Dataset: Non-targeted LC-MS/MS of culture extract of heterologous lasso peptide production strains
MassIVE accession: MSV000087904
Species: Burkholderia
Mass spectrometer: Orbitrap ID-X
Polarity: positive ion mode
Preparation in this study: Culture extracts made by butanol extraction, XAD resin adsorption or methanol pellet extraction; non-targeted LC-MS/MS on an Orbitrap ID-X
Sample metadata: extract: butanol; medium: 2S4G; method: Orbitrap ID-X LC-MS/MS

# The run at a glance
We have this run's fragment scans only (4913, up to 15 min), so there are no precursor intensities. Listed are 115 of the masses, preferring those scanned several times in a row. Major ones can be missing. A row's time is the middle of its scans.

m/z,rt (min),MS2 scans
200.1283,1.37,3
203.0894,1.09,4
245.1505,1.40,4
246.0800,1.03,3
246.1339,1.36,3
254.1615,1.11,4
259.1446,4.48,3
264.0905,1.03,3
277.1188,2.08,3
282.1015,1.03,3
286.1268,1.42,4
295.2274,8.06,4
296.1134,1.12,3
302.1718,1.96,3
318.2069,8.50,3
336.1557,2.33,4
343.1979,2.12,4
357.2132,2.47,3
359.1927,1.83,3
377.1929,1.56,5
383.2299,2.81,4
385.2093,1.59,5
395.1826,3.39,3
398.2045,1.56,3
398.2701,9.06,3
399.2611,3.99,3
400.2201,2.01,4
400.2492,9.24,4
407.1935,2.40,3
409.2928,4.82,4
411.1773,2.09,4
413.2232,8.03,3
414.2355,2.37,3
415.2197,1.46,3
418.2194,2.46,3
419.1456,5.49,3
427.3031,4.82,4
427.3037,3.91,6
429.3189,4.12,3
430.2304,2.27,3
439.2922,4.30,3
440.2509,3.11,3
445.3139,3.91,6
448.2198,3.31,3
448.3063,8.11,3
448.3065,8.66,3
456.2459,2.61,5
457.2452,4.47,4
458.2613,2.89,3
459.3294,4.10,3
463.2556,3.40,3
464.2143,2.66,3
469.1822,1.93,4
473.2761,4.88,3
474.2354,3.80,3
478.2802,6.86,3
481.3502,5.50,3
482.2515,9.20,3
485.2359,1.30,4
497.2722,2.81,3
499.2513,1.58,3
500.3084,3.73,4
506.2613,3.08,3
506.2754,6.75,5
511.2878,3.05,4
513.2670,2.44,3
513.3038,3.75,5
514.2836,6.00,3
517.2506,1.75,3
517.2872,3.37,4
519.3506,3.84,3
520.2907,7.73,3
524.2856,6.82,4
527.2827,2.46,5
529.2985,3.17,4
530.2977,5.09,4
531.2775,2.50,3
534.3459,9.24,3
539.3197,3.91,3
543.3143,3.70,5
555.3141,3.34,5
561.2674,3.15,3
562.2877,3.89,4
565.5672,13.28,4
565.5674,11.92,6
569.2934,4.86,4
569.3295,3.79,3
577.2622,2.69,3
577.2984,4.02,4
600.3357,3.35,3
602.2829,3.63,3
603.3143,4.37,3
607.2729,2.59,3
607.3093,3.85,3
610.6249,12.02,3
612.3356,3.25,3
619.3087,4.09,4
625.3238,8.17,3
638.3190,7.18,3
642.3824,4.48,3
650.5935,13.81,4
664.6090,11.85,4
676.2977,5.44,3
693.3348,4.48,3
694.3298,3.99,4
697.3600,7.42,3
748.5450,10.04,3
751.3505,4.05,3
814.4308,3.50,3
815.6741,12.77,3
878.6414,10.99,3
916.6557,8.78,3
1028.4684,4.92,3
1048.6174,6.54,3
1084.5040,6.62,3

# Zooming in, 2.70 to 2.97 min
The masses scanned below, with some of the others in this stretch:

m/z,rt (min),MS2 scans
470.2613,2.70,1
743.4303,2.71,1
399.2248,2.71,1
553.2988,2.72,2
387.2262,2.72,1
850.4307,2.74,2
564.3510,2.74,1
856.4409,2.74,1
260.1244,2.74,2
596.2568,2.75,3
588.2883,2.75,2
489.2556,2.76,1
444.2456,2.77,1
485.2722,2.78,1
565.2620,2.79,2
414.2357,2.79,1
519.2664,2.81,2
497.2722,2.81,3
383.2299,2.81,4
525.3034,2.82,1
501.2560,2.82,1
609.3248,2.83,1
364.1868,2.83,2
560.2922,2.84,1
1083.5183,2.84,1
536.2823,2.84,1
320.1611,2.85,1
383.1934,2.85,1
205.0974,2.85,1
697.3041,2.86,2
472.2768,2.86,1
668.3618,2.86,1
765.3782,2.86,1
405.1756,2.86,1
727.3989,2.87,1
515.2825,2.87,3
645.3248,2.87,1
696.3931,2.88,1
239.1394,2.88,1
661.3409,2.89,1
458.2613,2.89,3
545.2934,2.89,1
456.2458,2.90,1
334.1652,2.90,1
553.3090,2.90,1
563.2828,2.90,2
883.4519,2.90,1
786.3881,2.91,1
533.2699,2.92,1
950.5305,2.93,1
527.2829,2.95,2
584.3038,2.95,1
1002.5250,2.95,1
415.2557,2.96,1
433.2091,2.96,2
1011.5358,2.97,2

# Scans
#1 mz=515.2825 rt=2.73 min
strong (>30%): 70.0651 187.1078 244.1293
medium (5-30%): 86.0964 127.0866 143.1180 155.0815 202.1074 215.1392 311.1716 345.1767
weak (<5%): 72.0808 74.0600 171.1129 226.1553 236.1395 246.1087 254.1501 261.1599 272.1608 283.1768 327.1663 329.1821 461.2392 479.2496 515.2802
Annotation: Ion C22H39N6O8+, likely [M+H]+ of C22H38N6O8; structure open. A better scan would help confirm this.
Peak formulas, by exact mass:
  70.0651: C4H8N+
  86.0964: C5H12N+
  127.0866: C6H11N2O+
  143.1180: C7H15N2O+
  155.0815: C7H11N2O2+
  171.1129: C8H15N2O2+
  187.1078: C8H15N2O3+
  202.1074: C9H16NO4+
  215.1392: C10H19N2O3+
  244.1293: C10H18N3O4+
  246.1087: C9H16N3O5+
  254.1501: C12H20N3O3+
  272.1608: C12H22N3O4+
  311.1716: C14H23N4O4+
  345.1767: C14H25N4O6+ loss of C8H14N2O2
  515.2802: C22H39N6O8+ (precursor)

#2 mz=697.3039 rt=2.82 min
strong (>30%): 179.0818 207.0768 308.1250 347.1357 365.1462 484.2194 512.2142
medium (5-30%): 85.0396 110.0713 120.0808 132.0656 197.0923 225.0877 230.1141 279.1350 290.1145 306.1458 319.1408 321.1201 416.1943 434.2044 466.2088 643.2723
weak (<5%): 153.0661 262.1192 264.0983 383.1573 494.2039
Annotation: Fragments with one fitting formula: 132.0656 C5H10NO3+, 120.0808 C8H10N+, 110.0713 C5H8N3+, 85.0396 C3H5N2O+.

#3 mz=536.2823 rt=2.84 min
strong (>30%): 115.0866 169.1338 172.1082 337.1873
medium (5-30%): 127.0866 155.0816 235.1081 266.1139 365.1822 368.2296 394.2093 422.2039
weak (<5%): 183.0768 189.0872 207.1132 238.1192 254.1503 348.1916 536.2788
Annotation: Fragments with one fitting formula: 172.1082 C7H14N3O2+, 169.1338 C9H17N2O+, 155.0816 C7H11N2O2+, 127.0866 C6H11N2O+, 115.0866 C5H11N2O+. Ranked ion formulas (unconfirmed): C23H42N3O11+, score 0.08.

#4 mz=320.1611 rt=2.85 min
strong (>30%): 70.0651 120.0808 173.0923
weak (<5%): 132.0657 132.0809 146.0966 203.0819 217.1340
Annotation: Composition C16H22N3O4+; not identified further. Class: Carboxylic acids and derivatives. May be an in-source fragment.
Peak formulas, by exact mass:
  70.0651: C4H8N+
  120.0808: C8H10N+
  146.0966: C10H12N+ loss of C6H10N2O4
  173.0923: C7H13N2O3+ loss of C9H9NO
  217.1340: C13H17N2O+ loss of C3H5NO3

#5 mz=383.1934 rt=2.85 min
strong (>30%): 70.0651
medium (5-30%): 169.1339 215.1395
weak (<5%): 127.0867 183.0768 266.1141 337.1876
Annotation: Ion C17H27N4O6+, likely [M+H]+ of C17H26N4O6; structure open. Class: Polypeptides.
Peak formulas, by exact mass:
  70.0651: C4H8N+
  169.1339: C9H17N2O+
  215.1395: C10H19N2O3+ loss of C7H8N2O3
  266.1141: C12H16N3O4+ loss of C5H11NO2
  337.1876: C16H25N4O4+ loss of CH2O2
Candidates for C17H26N4O6 [M+H]+, with the chance of each:
  CC(C)C(NC(=O)C1CCCN1C(=O)CNC(=O)C1CCC(=O)N1)C(=O)O (in silico): 20%
  none of these: 80%

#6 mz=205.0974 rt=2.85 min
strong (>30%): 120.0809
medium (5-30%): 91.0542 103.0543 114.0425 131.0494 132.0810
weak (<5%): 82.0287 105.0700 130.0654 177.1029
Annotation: Ion C11H13N2O2+, likely [M+H]+ of C11H12N2O2; structure open.
Peak formulas, by exact mass:
  91.0542: C7H7+ loss of C4H6N2O2
  103.0543: C8H7+ loss of C3H6N2O2
  120.0809: C8H10N+ loss of C3H3NO2
  131.0494: C9H7O+ loss of C2H6N2O
  132.0810: C9H10N+ loss of C2H3NO2
Candidates for C11H12N2O2 [M+H]+, with the chance of each:
  O=C1CNC(=O)C(Cc2ccccc2)N1: 22%
  none of these: 78%

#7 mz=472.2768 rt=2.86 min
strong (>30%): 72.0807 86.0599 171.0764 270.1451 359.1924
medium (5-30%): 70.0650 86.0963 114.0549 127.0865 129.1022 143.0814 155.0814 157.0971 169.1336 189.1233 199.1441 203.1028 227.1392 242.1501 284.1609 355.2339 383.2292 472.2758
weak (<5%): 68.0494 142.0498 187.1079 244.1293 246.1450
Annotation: Ion C21H38N5O7+, likely [M+H]+ of C21H37N5O7; structure open. Class: Carboxylic acids and derivatives.
Peak formulas, by exact mass:
  70.0650: C4H8N+
  72.0807: C4H10N+
  86.0599: C4H8NO+
  86.0963: C5H12N+
  114.0549: C5H8NO2+
  127.0865: C6H11N2O+
  129.1022: C6H13N2O+
  143.0814: C6H11N2O2+
  155.0814: C7H11N2O2+
  157.0971: C7H13N2O2+
  169.1336: C9H17N2O+
  171.0764: C7H11N2O3+
  189.1233: C8H17N2O3+
  199.1441: C10H19N2O2+
  203.1028: C8H15N2O4+
  227.1392: C11H19N2O3+
  242.1501: C11H20N3O3+
  244.1293: C10H18N3O4+
  270.1451: C12H20N3O4+
  284.1609: C13H22N3O4+ loss of C8H16N2O3
  355.2339: C17H31N4O4+ loss of C4H7NO3
  359.1924: C15H27N4O6+ loss of C6H11NO
  383.2292: C18H31N4O5+ loss of C3H7NO2
  472.2758: C21H38N5O7+ (precursor)

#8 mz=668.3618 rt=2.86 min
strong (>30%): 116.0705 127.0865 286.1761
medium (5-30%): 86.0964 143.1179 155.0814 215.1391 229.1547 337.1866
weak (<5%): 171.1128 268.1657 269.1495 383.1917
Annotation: Fragments with one fitting formula: 155.0814 C7H11N2O2+, 143.1179 C7H15N2O+, 127.0865 C6H11N2O+, 116.0705 C5H10NO2+, 86.0964 C5H12N+.

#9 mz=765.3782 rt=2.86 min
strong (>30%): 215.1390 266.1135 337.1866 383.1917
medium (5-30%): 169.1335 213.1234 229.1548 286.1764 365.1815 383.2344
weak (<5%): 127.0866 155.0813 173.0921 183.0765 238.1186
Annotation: Appears at about the same time as scan 5, and together they fit one molecule, C17H26N4O6, as [M+H]+ there and [2M+H]+ here. So this ion is probably C34H53N8O12+.
Peak formulas, by exact mass:
  155.0813: C7H11N2O2+
  169.1335: C9H17N2O+
  213.1234: C10H17N2O3+
  215.1390: C10H19N2O3+
  229.1548: C11H21N2O3+
  238.1186: C11H16N3O3+
  266.1135: C12H16N3O4+
  286.1764: C13H24N3O4+
  383.2344: C23H31N2O3+

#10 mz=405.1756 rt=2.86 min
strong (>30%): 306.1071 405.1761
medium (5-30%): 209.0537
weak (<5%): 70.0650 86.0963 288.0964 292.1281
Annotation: Appears at about the same time as scan 5, and together they fit one molecule, C17H26N4O6, as [M+H]+ there and [M+Na]+ here. That would make the ion C17H26N4NaO6+.
Peak formulas, by exact mass:
  209.0537: C7H10N2NaO4+ loss of C10H16N2O2
  306.1071: C12H17N3NaO5+ loss of C5H9NO
  405.1761: C17H26N4NaO6+ (precursor)

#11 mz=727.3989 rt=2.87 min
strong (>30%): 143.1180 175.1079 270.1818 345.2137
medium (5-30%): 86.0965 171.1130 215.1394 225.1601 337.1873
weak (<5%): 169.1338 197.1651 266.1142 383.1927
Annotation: Fragments with one fitting formula: 171.1130 C8H15N2O2+, 143.1180 C7H15N2O+, 86.0965 C5H12N+.

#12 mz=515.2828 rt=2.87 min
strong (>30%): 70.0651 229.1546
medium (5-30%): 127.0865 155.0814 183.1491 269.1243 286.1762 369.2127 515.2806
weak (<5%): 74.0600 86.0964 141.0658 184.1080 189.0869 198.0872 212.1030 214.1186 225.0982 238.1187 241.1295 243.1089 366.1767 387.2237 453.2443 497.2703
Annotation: Ion formula probably C22H39N6O8+.
Peak formulas, by exact mass:
  70.0651: C4H8N+
  86.0964: C5H12N+
  127.0865: C6H11N2O+
  155.0814: C7H11N2O2+
  183.1491: C10H19N2O+
  229.1546: C11H21N2O3+
  286.1762: C13H24N3O4+
  369.2127: C17H29N4O5+ loss of C5H10N2O3
  387.2237: C17H31N4O6+ loss of C5H8N2O2
  515.2806: C22H39N6O8+ (precursor)

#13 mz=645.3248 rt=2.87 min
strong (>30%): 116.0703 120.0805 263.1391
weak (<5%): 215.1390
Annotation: Fragments with one fitting formula: 120.0805 C8H10N+, 116.0703 C5H10NO2+.

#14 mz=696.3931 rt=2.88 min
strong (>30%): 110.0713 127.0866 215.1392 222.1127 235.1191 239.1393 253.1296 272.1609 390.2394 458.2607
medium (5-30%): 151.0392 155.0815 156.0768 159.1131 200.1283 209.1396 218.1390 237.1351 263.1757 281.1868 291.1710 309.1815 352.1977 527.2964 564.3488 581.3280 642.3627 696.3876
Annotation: Precursor loses C5H8O4 to 564.3488. Fragments with one fitting formula: 159.1131 C7H15N2O2+, 156.0768 C6H10N3O2+, 155.0815 C7H11N2O2+, 127.0866 C6H11N2O+, 110.0713 C5H8N3+.

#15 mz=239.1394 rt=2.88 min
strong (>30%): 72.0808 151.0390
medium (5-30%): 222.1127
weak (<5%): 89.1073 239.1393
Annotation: Composition C12H19N2O3+; not identified further.
Peak formulas, by exact mass:
  72.0808: C4H10N+ loss of C8H9NO3
  89.1073: C4H13N2+ loss of C8H6O3
  151.0390: C8H7O3+ loss of C4H12N2
  222.1127: C12H16NO3+ loss of NH3
  239.1393: C12H19N2O3+ (precursor)

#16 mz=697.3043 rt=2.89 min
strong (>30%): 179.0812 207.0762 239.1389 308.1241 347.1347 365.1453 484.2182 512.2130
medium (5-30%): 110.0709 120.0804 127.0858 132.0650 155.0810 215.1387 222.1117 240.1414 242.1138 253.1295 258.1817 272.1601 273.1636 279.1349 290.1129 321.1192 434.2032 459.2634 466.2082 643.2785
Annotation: Fragments with one fitting formula: 132.0650 C5H10NO3+, 120.0804 C8H10N+, 110.0709 C5H8N3+.

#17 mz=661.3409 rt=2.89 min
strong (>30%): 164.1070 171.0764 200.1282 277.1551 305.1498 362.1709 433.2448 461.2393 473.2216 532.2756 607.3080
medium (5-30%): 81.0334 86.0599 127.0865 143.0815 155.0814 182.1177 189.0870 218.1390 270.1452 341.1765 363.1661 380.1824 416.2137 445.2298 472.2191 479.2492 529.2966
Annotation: Precursor loses 3 H2O to 607.3080. Fragments with one fitting formula: 171.0764 C7H11N2O3+, 164.1070 C10H14NO+, 155.0814 C7H11N2O2+, 143.0815 C6H11N2O2+, 127.0865 C6H11N2O+, 86.0599 C4H8NO+, 81.0334 C5H5O+. Ranked ion formulas (unconfirmed): C28H49N6O12+, score 0.27.

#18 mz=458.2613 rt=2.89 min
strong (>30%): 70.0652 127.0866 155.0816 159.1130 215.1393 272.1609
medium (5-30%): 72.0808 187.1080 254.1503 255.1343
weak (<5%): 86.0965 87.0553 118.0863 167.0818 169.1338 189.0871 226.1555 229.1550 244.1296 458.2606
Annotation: Ion C20H36N5O7+, likely [M+H]+ of C20H35N5O7; structure open.
Peak formulas, by exact mass:
  70.0652: C4H8N+
  72.0808: C4H10N+
  127.0866: C6H11N2O+
  155.0816: C7H11N2O2+
  159.1130: C7H15N2O2+
  187.1080: C8H15N2O3+
  215.1393: C10H19N2O3+
  226.1555: C11H20N3O2+
  254.1503: C12H20N3O3+
  255.1343: C12H19N2O4+
  272.1609: C12H22N3O4+ loss of C8H14N2O3
  458.2606: C20H36N5O7+ (precursor)
Candidates for C20H35N5O7 [M+H]+, with the chance of each:
  CC(C)C(NC(=O)C1CCCN1C(=O)CNC(=O)C(NC(=O)C(N)CO)C(C)C)C(=O)O (in silico): 17%
  none of these: 83%

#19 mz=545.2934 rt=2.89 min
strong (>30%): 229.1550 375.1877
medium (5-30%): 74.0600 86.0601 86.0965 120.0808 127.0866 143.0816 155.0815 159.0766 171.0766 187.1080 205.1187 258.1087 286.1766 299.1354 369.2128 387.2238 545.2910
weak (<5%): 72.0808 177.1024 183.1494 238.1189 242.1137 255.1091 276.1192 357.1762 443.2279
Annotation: Ion formula probably C23H41N6O9+. This ion alone may not settle the call.
Peak formulas, by exact mass:
  74.0600: C3H8NO+
  86.0601: C4H8NO+
  86.0965: C5H12N+
  120.0808: C8H10N+
  127.0866: C6H11N2O+
  143.0816: C6H11N2O2+
  155.0815: C7H11N2O2+
  159.0766: C6H11N2O3+
  171.0766: C7H11N2O3+
  183.1494: C10H19N2O+
  187.1080: C8H15N2O3+
  229.1550: C11H21N2O3+
  242.1137: C10H16N3O4+
  258.1087: C10H16N3O5+
  286.1766: C13H24N3O4+
  299.1354: C12H19N4O5+
  357.1762: C15H25N4O6+ loss of C8H16N2O3
  375.1877: C15H27N4O7+ loss of C8H14N2O2
  387.2238: C17H31N4O6+ loss of C6H10N2O3
  545.2910: C23H41N6O9+ (precursor)

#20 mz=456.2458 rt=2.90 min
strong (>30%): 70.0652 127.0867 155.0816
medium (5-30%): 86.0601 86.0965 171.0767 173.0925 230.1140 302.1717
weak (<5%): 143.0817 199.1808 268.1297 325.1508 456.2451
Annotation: Ion C20H34N5O7+, likely [M+H]+ of C20H33N5O7; structure open.
Peak formulas, by exact mass:
  70.0652: C4H8N+
  86.0601: C4H8NO+
  86.0965: C5H12N+
  127.0867: C6H11N2O+
  155.0816: C7H11N2O2+
  171.0767: C7H11N2O3+
  173.0925: C7H13N2O3+
  230.1140: C9H16N3O4+
  302.1717: C13H24N3O5+ loss of C7H10N2O2
  456.2451: C20H34N5O7+ (precursor)
Candidates for C20H33N5O7 [M+H]+, with the chance of each:
  CC(C)CC(NC(=O)CNC(=O)C1CC(O)CN1C(=O)C1CCCN1C(=O)CN)C(=O)O (in silico): 9%
  CCC(C)C(NC(=O)CNC(=O)C1CC(O)CN1C(=O)C1CCCN1C(=O)CN)C(=O)O (in silico): 4%
  none of these: 87%

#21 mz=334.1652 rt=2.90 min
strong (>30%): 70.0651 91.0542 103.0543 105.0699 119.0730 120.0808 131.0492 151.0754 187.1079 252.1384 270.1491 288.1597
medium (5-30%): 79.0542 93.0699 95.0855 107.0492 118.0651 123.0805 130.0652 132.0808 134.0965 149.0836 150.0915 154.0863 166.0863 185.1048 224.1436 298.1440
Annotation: Ion C18H24NO5+, likely [M+H]+ of C18H23NO5; structure open.
Peak formulas, by exact mass:
  70.0651: C4H8N+
  79.0542: C6H7+
  91.0542: C7H7+
  93.0699: C7H9+
  95.0855: C7H11+
  103.0543: C8H7+
  105.0699: C8H9+
  107.0492: C7H7O+
  118.0651: C8H8N+
  119.0730: C8H9N+•
  120.0808: C8H10N+
  123.0805: C8H11O+
  130.0652: C9H8N+
  131.0492: C9H7O+
  132.0808: C9H10N+
  134.0965: C9H12N+
  149.0836: C9H11NO+•
  150.0915: C9H12NO+ loss of C9H12O4
  151.0754: C9H11O2+ loss of C9H13NO3
  154.0863: C8H12NO2+ loss of C10H12O3
  166.0863: C9H12NO2+ loss of C9H12O3
  224.1436: C16H18N+ loss of C2H6O5
  252.1384: C17H18NO+
  270.1491: C17H20NO2+ loss of CH2O2 + H2O
  288.1597: C17H22NO3+ loss of CH2O2
  298.1440: C18H20NO3+ loss of 2 H2O

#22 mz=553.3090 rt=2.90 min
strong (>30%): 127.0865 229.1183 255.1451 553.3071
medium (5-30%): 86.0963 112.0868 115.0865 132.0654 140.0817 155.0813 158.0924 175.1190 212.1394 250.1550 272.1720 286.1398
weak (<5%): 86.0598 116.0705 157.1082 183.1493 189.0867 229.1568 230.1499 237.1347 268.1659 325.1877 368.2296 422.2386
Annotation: Ion formula probably C24H41N8O7+.
Peak formulas, by exact mass:
  86.0963: C5H12N+
  112.0868: C5H10N3+
  115.0865: C5H11N2O+
  127.0865: C6H11N2O+
  132.0654: C5H10NO3+
  140.0817: C6H10N3O+
  155.0813: C7H11N2O2+
  158.0924: C6H12N3O2+
  175.1190: C6H15N4O2+
  212.1394: C10H18N3O2+
  229.1183: C10H17N2O4+
  250.1550: C13H20N3O2+
  255.1451: C11H19N4O3+
  272.1720: C11H22N5O3+
  286.1398: C12H20N3O5+
  553.3071: C24H41N8O7+ (precursor)

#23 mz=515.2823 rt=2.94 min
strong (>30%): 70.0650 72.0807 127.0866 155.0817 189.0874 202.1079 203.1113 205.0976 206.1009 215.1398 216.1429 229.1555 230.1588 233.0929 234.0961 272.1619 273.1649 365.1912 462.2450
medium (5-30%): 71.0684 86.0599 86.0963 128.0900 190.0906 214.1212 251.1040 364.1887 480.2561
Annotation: Ion formula probably C22H39N6O8+. A better scan would help confirm this.
Peak formulas, by exact mass:
  70.0650: C4H8N+
  72.0807: C4H10N+
  86.0599: C4H8NO+
  86.0963: C5H12N+
  127.0866: C6H11N2O+
  155.0817: C7H11N2O2+
  189.0874: C7H13N2O4+
  205.0976: C11H13N2O2+
  214.1212: C12H14N4+•
  215.1398: C10H19N2O3+
  229.1555: C11H21N2O3+
  233.0929: C12H13N2O3+
  251.1040: C13H11N6+
  365.1912: C15H29N2O8+ loss of C7H10N4
  462.2450: C18H34N6O8+•

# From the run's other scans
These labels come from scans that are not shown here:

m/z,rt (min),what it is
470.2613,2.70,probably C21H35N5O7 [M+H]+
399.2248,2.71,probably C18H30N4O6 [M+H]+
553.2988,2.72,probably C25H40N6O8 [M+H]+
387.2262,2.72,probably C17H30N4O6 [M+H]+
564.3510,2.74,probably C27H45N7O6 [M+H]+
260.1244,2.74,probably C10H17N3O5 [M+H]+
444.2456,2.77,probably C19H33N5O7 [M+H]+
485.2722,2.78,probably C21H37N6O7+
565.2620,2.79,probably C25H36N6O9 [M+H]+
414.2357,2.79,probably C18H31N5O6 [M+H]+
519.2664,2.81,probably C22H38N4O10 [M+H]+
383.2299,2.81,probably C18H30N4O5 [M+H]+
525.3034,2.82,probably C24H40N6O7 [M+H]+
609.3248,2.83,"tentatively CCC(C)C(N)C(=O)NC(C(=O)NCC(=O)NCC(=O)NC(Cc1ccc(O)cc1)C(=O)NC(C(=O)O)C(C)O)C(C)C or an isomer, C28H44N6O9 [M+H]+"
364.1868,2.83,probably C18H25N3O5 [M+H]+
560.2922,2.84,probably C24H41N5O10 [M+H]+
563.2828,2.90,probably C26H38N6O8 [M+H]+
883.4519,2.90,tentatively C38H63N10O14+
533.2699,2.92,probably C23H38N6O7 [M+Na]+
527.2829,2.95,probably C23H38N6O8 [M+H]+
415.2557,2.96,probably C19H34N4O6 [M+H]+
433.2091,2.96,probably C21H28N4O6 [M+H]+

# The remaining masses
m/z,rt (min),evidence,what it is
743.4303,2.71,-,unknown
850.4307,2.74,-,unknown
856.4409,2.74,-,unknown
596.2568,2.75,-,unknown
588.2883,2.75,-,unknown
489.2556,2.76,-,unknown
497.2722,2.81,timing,probably [M+H-H2O]+ of the molecule that gives 515.2825 (C22H38N6O8)
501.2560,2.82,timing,probably [M+H-H2O]+ of the molecule that gives 519.2664 (C22H38N4O10)
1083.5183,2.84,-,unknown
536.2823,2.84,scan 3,unknown
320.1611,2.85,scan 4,C16H22N3O4+
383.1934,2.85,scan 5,probably C17H26N4O6 [M+H]+
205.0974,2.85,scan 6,probably C11H12N2O2 [M+H]+
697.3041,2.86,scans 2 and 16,unknown
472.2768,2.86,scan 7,probably C21H37N5O7 [M+H]+
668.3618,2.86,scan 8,unknown
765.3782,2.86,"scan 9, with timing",probably [2M+H]+ of the molecule that gives 383.1934 (C17H26N4O6)
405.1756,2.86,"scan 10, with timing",probably [M+Na]+ of the molecule that gives 383.1934 (C17H26N4O6)
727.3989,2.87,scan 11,unknown
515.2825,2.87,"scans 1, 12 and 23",probably C22H38N6O8 [M+H]+
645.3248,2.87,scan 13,unknown
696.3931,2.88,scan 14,unknown
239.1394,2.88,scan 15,C12H19N2O3+
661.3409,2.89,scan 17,unknown
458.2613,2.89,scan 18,probably C20H35N5O7 [M+H]+
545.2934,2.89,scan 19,tentatively C23H41N6O9+
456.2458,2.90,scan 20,probably C20H33N5O7 [M+H]+
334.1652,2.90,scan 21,probably C18H23NO5 [M+H]+
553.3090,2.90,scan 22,tentatively C24H41N8O7+
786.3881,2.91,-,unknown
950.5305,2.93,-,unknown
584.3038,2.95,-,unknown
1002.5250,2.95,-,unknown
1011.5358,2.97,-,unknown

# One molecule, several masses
- At 2.81 min, 2 masses probably come from one molecule, C22H38N4O10: 519.2664 [M+H]+ and 501.2560 [M+H-H2O]+.
- At 2.85 min, 3 masses probably come from one molecule, C17H26N4O6: 383.1934 [M+H]+, 405.1756 [M+Na]+ and 765.3782 [2M+H]+.
- At 2.87 min, 2 masses probably come from one molecule, C22H38N6O8: 515.2825 [M+H]+ and 497.2722 [M+H-H2O]+.